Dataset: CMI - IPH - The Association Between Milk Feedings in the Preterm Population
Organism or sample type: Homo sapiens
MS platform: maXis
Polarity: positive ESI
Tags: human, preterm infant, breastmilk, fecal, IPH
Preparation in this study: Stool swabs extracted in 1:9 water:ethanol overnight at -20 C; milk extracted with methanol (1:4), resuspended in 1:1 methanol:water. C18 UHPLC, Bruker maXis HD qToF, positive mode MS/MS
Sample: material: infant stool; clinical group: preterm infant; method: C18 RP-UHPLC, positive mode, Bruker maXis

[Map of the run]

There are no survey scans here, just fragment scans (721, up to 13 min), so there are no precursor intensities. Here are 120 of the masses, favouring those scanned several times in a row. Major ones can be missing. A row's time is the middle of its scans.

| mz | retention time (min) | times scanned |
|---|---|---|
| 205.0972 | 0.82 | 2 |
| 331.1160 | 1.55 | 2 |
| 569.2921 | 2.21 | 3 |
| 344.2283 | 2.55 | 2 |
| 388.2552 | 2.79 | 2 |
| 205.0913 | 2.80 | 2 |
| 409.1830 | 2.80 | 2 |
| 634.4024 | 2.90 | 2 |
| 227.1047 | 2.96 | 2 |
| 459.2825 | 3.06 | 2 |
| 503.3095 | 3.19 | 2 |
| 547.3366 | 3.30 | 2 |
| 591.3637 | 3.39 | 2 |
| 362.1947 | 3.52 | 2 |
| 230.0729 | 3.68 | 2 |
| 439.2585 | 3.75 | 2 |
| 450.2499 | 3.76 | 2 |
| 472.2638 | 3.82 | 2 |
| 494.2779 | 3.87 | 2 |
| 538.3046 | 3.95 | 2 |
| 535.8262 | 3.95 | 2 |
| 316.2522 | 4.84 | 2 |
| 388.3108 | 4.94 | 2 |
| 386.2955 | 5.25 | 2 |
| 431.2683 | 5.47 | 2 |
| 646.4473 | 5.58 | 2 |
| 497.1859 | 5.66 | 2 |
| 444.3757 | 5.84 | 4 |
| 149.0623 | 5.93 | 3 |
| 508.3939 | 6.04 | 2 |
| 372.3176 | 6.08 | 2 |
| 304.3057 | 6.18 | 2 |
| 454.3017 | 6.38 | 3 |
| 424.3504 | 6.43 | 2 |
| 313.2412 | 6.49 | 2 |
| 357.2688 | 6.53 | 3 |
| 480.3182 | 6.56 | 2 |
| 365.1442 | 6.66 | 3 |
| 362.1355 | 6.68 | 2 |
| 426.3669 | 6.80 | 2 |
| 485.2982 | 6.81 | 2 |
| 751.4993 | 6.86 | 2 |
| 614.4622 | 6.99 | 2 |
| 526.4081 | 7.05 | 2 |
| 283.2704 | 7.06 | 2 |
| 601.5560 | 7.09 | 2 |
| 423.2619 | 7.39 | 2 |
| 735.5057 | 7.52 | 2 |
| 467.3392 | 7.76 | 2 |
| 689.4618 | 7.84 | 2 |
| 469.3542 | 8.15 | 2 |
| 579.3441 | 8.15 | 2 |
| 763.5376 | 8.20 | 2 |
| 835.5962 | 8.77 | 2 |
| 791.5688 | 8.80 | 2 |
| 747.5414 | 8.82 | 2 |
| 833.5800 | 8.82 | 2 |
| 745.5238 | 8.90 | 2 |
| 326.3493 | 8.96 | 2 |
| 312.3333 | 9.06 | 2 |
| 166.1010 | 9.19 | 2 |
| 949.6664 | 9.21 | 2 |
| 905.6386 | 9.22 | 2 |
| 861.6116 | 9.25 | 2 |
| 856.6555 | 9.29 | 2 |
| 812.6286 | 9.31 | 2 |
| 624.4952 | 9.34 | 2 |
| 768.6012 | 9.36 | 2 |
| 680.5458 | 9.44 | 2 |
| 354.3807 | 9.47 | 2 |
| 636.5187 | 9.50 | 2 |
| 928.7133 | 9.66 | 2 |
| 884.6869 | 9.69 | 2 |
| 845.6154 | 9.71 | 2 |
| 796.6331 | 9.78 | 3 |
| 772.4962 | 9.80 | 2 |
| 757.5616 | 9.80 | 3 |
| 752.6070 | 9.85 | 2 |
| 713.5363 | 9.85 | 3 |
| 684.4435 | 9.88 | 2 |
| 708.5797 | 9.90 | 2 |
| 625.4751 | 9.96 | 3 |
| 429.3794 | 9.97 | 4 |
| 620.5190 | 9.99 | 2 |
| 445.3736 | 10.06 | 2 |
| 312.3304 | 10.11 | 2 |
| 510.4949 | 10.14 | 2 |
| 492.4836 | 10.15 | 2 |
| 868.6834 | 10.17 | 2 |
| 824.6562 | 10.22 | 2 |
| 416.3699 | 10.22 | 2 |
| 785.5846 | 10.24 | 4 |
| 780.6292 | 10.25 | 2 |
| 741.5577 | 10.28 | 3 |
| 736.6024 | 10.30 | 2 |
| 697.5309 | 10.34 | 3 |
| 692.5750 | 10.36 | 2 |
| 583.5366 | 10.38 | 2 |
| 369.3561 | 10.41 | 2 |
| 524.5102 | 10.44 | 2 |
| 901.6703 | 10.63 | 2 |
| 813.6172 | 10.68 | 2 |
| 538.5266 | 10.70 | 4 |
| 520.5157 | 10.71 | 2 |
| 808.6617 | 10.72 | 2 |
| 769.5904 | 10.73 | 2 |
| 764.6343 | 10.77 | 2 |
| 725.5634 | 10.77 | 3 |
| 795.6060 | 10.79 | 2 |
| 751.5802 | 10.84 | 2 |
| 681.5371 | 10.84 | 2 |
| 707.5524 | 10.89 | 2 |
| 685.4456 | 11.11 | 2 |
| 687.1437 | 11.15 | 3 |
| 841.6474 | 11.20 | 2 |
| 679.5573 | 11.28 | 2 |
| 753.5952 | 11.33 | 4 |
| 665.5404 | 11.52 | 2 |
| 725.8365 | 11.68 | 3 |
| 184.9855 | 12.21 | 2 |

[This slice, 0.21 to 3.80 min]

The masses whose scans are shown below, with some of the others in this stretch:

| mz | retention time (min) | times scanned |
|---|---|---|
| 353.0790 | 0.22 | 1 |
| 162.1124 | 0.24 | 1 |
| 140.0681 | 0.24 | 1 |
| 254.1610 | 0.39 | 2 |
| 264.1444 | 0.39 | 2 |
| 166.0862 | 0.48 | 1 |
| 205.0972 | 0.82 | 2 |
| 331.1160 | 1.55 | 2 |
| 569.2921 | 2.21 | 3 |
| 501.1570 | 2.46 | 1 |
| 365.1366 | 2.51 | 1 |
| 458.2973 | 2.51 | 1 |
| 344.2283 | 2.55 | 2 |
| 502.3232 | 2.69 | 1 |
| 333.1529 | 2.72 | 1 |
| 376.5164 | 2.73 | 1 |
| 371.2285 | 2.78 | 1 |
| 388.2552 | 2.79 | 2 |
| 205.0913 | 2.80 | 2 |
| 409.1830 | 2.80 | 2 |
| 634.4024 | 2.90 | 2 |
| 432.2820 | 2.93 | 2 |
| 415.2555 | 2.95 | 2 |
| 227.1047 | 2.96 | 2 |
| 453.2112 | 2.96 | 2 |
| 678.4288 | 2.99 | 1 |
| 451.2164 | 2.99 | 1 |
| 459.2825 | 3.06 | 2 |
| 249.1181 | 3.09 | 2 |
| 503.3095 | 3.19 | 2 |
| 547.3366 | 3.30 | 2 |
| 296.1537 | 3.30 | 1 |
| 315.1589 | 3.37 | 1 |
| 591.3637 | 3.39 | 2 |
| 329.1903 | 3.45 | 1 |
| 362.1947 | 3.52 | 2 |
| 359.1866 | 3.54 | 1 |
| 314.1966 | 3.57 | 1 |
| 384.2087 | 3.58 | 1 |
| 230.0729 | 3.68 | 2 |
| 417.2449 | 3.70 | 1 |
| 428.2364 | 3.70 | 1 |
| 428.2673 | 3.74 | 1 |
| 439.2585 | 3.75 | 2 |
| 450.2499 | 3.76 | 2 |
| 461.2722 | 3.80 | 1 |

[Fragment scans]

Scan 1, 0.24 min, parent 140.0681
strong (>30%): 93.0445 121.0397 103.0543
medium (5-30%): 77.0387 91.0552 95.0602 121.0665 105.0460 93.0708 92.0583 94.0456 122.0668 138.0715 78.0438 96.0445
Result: By mass alone: 95.0602 C5H7N2+, 93.0708 C7H9+, 93.0445 C5H5N2+. Formula: undetermined. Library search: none.

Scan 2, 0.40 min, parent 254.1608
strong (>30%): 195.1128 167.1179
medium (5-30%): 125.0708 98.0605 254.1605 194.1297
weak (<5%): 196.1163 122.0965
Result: [M+H]+ of C11H19N5O2; a weak lead is Verpacamide A, NC(N)=NCCCC1NC(=O)C2CCCN2C1=O or something close to it. Likely class: Carboxylic acids and derivatives.
Fragment ions:
- m/z 98.0605 C5H8NO+
- m/z 125.0708 C6H9N2O+
- m/z 167.1179 C9H15N2O+ (loss of C2H5N3O)
- m/z 194.1297 C10H16N3O+ (loss of CH4N2O)
- m/z 195.1128 C10H15N2O2+ (loss of CH5N3)
- m/z 254.1605 C11H20N5O2+ (precursor)

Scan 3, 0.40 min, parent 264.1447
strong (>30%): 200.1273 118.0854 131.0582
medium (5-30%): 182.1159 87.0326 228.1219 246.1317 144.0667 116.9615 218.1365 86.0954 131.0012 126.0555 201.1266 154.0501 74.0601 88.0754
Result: Ion formula probably C11H22NO6+. The call may need more than this one scan.

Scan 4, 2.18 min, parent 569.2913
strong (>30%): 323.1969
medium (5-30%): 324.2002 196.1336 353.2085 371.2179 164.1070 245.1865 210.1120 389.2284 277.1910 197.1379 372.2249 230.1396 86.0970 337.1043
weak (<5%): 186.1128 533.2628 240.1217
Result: By mass alone: 86.0970 C5H12N+. Formula candidates: C28H45N2O8S+, score 0.13. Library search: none.

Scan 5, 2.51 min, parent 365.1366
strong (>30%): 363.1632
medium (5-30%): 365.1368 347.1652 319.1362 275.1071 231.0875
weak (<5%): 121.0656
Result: The ion is C20H22NaO5+. This ion alone may not settle the call. Much of the strong signal is not assigned to this ion.

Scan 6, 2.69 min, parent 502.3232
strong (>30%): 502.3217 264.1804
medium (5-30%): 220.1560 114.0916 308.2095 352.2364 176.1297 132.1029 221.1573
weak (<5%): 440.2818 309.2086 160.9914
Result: Ion formula probably C22H48NO11+.
Possible structures for C22H47NO11 [M+H]+ (probability):
- OCCOCCOCCOCCNCCOCCOCCOCCOCCOCCOCCO (0.09)
- OCCOCCOCCOCCOCCNCCOCCOCCOCCOCCOCCO (0.07)
- OCCOCCOCCOCCOCCN(CCO)CCOCCOCCOCCOCCO (in silico) (0.03)
- OCCOCCOCCOCCN(CCOCCOCCO)CCOCCOCCOCCO (in silico) (0.03)
- none of these (0.78)
Fragment ions:
- m/z 114.0916 C6H12NO+
- m/z 132.1029 C6H14NO2+
- m/z 176.1297 C8H18NO3+
- m/z 220.1560 C10H22NO4+
- m/z 264.1804 C12H26NO5+
- m/z 308.2095 C14H30NO6+
- m/z 352.2364 C16H34NO7+
- m/z 502.3217 C22H48NO11+ (precursor)

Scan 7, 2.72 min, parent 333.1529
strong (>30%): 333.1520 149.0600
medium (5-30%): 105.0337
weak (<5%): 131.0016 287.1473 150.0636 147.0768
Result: Losses from the precursor: CH2O2 to 287.1473. By mass alone: 147.0768 C5H11N2O3+. Formula: undetermined. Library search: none.

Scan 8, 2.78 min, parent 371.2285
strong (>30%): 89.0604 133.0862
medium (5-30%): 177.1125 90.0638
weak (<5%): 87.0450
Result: [M+H]+ of C16H34O9: Octaethylene glycol, OCCOCCOCCOCCOCCOCCOCCOCCO. Likely class: Organooxygen compounds.
Possible structures for C16H34O9 [M+H]+ (probability):
- Octaethylene glycol, OCCOCCOCCOCCOCCOCCOCCOCCO (0.92)
- none of these (0.08)
Fragment ions:
- m/z 89.0604 C4H9O2+
- m/z 133.0862 C6H13O3+
- m/z 177.1125 C8H17O4+

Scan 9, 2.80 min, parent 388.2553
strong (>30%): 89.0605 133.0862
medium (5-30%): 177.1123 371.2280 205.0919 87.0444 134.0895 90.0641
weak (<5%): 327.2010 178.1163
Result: Elutes with scan 8, and the two masses fit one molecule, C16H34O9, as [M+H]+ there and [M+NH4]+ here. [M+NH4]+ of C16H34O9, probably Octaethylene glycol, OCCOCCOCCOCCOCCOCCOCCOCCO. Likely class: Organooxygen compounds.
Possible structures for C16H34O9 [M+NH4]+ (probability):
- Octaethylene glycol, OCCOCCOCCOCCOCCOCCOCCOCCO (0.90)
- none of these (0.10)
Fragment ions:
- m/z 87.0444 C4H7O2+
- m/z 89.0605 C4H9O2+
- m/z 133.0862 C6H13O3+
- m/z 177.1123 C8H17O4+
- m/z 371.2280 C16H35O9+ (loss of NH3)

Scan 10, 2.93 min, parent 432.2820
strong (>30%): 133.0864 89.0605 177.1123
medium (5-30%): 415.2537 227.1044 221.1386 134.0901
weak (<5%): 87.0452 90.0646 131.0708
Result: [M+NH4]+ of C18H38O10, probably Nonaethylene glycol, OCCOCCOCCOCCOCCOCCOCCOCCOCCO. Likely class: Organooxygen compounds.
Possible structures for C18H38O10 [M+NH4]+ (probability):
- Nonaethylene glycol, OCCOCCOCCOCCOCCOCCOCCOCCOCCO (0.87)
- none of these (0.13)
Fragment ions:
- m/z 89.0605 C4H9O2+
- m/z 133.0864 C6H13O3+
- m/z 177.1123 C8H17O4+
- m/z 221.1386 C10H21O5+
- m/z 415.2537 C18H39O10+ (loss of NH3)

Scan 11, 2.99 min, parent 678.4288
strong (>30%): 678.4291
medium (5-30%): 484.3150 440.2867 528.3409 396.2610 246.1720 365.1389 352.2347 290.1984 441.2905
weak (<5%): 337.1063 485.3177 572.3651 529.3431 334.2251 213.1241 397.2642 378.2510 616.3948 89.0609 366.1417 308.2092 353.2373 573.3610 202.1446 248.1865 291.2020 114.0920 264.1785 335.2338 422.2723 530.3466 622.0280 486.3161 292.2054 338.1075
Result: By mass alone: 114.0920 C6H12NO+, 89.0609 C4H9O2+. Formula: undetermined. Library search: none.

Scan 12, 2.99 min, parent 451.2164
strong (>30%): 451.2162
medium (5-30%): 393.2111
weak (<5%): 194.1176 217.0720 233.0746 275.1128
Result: Ion formula probably C25H31N4O2S+.
Possible structures for C25H27N3O2S [M+NH4]+ (probability):
- Brexpiprazole, O=c1ccc2ccc(OCCCCN3CCN(c4cccc5sccc45)CC3)cc2[nH]1 (0.11)
- none of these (0.89)
Fragment ions:
- m/z 194.1176 C11H16NO2+
- m/z 217.0720 C10H9N4O2+
- m/z 233.0746 C12H13N2OS+
- m/z 393.2111 C23H29N4S+ (loss of C2H2O2)
- m/z 451.2162 C25H31N4O2S+ (precursor)

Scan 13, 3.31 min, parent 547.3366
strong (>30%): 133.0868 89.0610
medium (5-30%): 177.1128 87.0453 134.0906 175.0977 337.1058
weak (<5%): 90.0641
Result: [M+H]+ of C24H50O13, probably dodecaethylene glycol, OCCOCCOCCOCCOCCOCCOCCOCCOCCOCCOCCOCCO. Likely class: Organooxygen compounds.
Possible structures for C24H50O13 [M+H]+ (probability):
- dodecaethylene glycol, OCCOCCOCCOCCOCCOCCOCCOCCOCCOCCOCCOCCO (0.82)
- none of these (0.18)
Fragment ions:
- m/z 87.0453 C4H7O2+
- m/z 89.0610 C4H9O2+
- m/z 133.0868 C6H13O3+
- m/z 175.0977 C8H15O4+
- m/z 177.1128 C8H17O4+

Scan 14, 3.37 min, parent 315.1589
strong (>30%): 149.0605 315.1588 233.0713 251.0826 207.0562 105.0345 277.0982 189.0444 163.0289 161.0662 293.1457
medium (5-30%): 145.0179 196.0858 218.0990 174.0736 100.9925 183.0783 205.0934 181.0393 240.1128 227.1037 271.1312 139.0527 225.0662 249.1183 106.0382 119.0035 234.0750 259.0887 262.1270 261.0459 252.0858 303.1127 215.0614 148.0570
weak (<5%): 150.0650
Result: Ion formula probably C19H23O4+. The call may need more than this one scan. Much of the strong signal is not assigned to this ion.

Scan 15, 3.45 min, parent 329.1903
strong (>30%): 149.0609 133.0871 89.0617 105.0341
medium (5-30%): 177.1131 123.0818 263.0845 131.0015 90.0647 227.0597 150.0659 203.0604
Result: By mass alone: 133.0871 C6H13O3+, 123.0818 C8H11O+. Formula: undetermined. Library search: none.

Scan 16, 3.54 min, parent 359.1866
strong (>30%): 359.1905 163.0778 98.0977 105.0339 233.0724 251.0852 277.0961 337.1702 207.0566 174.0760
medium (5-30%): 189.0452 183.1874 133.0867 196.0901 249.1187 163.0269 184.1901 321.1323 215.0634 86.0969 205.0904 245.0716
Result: By mass alone: 133.0867 C6H13O3+, 98.0977 C6H12N+, 86.0969 C5H12N+. Formula: undetermined. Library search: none.

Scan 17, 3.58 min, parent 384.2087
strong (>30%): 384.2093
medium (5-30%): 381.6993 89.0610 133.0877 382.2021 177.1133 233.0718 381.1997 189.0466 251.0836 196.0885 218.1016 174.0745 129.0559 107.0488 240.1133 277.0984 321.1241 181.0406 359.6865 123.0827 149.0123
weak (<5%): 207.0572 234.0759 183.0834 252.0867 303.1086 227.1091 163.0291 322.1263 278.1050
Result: By mass alone: 129.0559 C6H9O3+, 89.0610 C4H9O2+. Formula: undetermined. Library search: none.

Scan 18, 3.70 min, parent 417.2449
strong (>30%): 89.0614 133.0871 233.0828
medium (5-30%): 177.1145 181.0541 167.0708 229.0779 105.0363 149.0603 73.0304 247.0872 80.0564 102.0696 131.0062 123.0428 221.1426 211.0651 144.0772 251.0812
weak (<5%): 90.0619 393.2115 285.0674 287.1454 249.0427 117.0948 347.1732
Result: Ion formula probably C17H33N6O6+. The call may need more than this one scan. Much of the strong signal is not assigned to this ion.

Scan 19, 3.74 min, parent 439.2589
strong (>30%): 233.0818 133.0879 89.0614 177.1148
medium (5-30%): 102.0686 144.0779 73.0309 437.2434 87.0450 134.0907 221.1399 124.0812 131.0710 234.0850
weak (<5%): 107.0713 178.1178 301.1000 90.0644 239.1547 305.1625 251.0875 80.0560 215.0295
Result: By mass alone: 131.0710 C6H11O3+, 87.0450 C4H7O2+. Formula: undetermined. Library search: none.

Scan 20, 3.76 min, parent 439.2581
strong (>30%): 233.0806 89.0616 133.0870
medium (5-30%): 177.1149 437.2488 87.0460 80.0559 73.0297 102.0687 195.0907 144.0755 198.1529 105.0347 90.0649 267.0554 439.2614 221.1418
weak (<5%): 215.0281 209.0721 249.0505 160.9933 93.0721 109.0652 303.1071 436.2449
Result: By mass alone: 133.0870 C6H13O3+, 73.0297 C3H5O2+. Formula: undetermined. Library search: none.

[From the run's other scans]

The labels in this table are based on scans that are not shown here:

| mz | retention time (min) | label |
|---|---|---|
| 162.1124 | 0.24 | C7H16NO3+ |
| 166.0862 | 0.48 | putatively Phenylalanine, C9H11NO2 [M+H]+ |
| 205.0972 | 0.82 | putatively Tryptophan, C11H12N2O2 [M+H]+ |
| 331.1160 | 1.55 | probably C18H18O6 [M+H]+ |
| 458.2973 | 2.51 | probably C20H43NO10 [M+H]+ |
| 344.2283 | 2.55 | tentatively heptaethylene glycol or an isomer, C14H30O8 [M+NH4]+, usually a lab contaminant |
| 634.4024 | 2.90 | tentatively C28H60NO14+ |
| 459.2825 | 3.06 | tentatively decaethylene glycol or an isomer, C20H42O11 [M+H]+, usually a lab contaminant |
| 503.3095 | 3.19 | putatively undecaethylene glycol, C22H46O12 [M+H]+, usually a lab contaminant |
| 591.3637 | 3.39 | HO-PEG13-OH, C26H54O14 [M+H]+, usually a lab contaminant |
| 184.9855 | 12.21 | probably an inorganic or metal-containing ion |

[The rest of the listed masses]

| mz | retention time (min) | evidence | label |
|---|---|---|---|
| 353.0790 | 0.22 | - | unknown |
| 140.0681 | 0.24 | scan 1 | unknown |
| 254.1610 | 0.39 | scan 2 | tentatively Verpacamide A or an isomer, C11H19N5O2 [M+H]+ |
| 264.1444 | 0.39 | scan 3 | tentatively C11H22NO6+ |
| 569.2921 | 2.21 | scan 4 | unknown |
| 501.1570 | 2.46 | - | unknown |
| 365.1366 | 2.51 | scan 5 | probably C20H22NaO5+ (the spectrum may be mixed) |
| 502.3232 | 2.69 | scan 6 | tentatively C22H48NO11+ |
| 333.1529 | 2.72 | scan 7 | unknown |
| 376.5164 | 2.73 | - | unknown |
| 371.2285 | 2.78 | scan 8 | Octaethylene glycol, C16H34O9 [M+H]+, usually a lab contaminant |
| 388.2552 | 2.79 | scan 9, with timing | probably [M+NH4]+ of the molecule that gives 371.2285 (Octaethylene glycol), usually a lab contaminant |
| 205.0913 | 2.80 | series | likely a PEG-type polymer or detergent, in a series with steps of C2H4O |
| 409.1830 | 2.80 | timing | probably [M+K]+ of the molecule that gives 371.2285 (Octaethylene glycol), usually a lab contaminant |
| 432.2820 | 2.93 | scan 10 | likely Nonaethylene glycol, C18H38O10 [M+NH4]+, usually a lab contaminant |
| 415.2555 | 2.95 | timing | probably [M+H]+ of the molecule that gives 432.2820 (likely Nonaethylene glycol), usually a lab contaminant |
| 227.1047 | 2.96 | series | likely a PEG-type polymer or detergent, in a series with steps of C2H4O |
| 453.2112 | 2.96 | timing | probably [M+K]+ of the molecule that gives 432.2820 (likely Nonaethylene glycol), usually a lab contaminant |
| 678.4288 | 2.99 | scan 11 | unknown |
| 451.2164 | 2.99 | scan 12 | tentatively C25H31N4O2S+ |
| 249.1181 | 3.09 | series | likely a PEG-type polymer or detergent, in a series with steps of C2H4O |
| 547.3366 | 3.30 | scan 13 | likely dodecaethylene glycol, C24H50O13 [M+H]+, usually a lab contaminant |
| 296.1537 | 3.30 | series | likely a PEG-type polymer or detergent, in a series with steps of C2H4O |
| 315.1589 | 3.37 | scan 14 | tentatively C19H23O4+ (the spectrum may be mixed), in a PEG-type series, so probably a contaminant |
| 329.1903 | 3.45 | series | likely a PEG-type polymer or detergent, in a series with steps of C2H4O |
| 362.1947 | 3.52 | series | likely a PEG-type polymer or detergent, in a series with steps of C2H4O |
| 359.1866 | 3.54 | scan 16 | unknown |
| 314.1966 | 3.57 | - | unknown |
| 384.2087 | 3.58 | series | likely a PEG-type polymer or detergent, in a series with steps of C2H4O |
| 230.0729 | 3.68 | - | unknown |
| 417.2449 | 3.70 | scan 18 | tentatively C17H33N6O6+ (the spectrum may be mixed) |
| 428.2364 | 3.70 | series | likely a PEG-type polymer or detergent, in a series with steps of C2H4O |
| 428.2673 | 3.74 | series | likely a PEG-type polymer or detergent, in a series with steps of C2H4O |
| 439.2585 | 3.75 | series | likely a PEG-type polymer or detergent, in a series with steps of C2H4O |
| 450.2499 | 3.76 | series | likely a PEG-type polymer or detergent, in a series with steps of C2H4O |
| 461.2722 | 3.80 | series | likely a PEG-type polymer or detergent, in a series with steps of C2H4O |
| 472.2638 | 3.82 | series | likely a PEG-type polymer or detergent, in a series with steps of C2H4O |
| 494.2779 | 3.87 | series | likely a PEG-type polymer or detergent, in a series with steps of C2H4O |
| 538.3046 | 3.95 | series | likely a PEG-type polymer or detergent, in a series with steps of C2H4O |
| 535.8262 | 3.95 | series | likely a PEG-type polymer or detergent, in a series with steps of C2H4O |
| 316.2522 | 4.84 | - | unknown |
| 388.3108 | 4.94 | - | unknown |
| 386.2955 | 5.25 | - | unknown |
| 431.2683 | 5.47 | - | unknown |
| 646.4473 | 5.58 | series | likely a PEG-type polymer or detergent, in a series with steps of C2H4O |
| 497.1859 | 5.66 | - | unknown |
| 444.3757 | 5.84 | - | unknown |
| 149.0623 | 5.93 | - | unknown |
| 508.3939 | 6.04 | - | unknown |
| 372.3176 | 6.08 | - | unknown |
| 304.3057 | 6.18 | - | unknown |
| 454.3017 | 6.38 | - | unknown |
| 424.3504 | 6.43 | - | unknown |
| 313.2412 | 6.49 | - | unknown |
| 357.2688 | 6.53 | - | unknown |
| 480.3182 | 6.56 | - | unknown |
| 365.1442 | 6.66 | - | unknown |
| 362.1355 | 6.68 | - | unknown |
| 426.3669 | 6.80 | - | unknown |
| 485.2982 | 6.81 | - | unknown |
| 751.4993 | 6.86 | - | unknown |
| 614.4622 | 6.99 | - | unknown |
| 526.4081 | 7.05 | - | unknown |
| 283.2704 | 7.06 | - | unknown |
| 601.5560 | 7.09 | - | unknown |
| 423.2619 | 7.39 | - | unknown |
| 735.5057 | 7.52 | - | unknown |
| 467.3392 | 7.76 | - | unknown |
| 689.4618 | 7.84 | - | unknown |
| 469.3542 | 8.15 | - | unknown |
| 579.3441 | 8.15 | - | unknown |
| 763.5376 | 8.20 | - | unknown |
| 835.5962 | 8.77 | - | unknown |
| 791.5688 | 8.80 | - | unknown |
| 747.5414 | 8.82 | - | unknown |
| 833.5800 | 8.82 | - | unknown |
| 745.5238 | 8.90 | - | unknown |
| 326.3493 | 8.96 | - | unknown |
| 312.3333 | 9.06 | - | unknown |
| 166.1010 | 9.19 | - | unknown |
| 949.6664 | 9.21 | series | likely a PEG-type polymer or detergent, in a series with steps of C2H4O |
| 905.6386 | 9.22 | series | likely a PEG-type polymer or detergent, in a series with steps of C2H4O |
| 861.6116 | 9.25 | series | likely a PEG-type polymer or detergent, in a series with steps of C2H4O |
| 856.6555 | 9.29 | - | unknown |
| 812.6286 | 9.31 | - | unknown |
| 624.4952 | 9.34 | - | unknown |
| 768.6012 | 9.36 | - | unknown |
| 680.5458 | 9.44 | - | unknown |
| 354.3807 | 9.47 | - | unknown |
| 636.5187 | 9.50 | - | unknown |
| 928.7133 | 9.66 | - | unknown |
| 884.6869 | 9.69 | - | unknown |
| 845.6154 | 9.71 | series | likely a PEG-type polymer or detergent, in a series with steps of C2H4O |
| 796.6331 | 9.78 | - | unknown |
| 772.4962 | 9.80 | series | likely a PEG-type polymer or detergent, in a series with steps of C2H4O |
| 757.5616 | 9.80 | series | likely a PEG-type polymer or detergent, in a series with steps of C2H4O |
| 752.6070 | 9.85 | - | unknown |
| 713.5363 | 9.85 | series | likely a PEG-type polymer or detergent, in a series with steps of C2H4O |
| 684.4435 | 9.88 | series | likely a PEG-type polymer or detergent, in a series with steps of C2H4O |
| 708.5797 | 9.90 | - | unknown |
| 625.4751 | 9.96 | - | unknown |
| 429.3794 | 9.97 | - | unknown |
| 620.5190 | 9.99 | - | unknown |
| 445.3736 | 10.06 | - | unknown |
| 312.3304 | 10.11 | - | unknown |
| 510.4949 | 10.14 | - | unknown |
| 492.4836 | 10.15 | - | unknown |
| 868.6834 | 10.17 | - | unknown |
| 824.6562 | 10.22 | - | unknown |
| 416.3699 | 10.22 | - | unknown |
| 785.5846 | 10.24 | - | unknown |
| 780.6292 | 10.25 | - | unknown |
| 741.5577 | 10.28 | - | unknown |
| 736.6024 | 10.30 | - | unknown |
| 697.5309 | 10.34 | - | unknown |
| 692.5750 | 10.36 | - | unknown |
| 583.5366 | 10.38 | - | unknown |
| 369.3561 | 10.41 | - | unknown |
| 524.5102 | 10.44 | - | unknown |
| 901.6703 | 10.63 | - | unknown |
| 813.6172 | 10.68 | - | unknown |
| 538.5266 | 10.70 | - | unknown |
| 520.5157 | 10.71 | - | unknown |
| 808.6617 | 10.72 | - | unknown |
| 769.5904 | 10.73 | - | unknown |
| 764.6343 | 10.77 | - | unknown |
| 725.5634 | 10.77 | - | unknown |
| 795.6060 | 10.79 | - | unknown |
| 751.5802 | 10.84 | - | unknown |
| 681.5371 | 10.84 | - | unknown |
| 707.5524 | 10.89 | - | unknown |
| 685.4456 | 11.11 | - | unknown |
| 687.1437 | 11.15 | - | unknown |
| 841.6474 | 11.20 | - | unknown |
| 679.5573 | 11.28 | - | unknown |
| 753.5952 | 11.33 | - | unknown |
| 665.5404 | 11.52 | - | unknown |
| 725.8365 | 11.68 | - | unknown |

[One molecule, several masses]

- At 2.78 min, 3 masses probably come from one molecule, Octaethylene glycol (C16H34O9), usually a lab contaminant: 371.2285 [M+H]+, 388.2552 [M+NH4]+ and 409.1830 [M+K]+.
- At 2.93 min, 3 masses probably come from one molecule, likely Nonaethylene glycol (C18H38O10), usually a lab contaminant: 432.2820 [M+NH4]+, 415.2555 [M+H]+ and 453.2112 [M+K]+.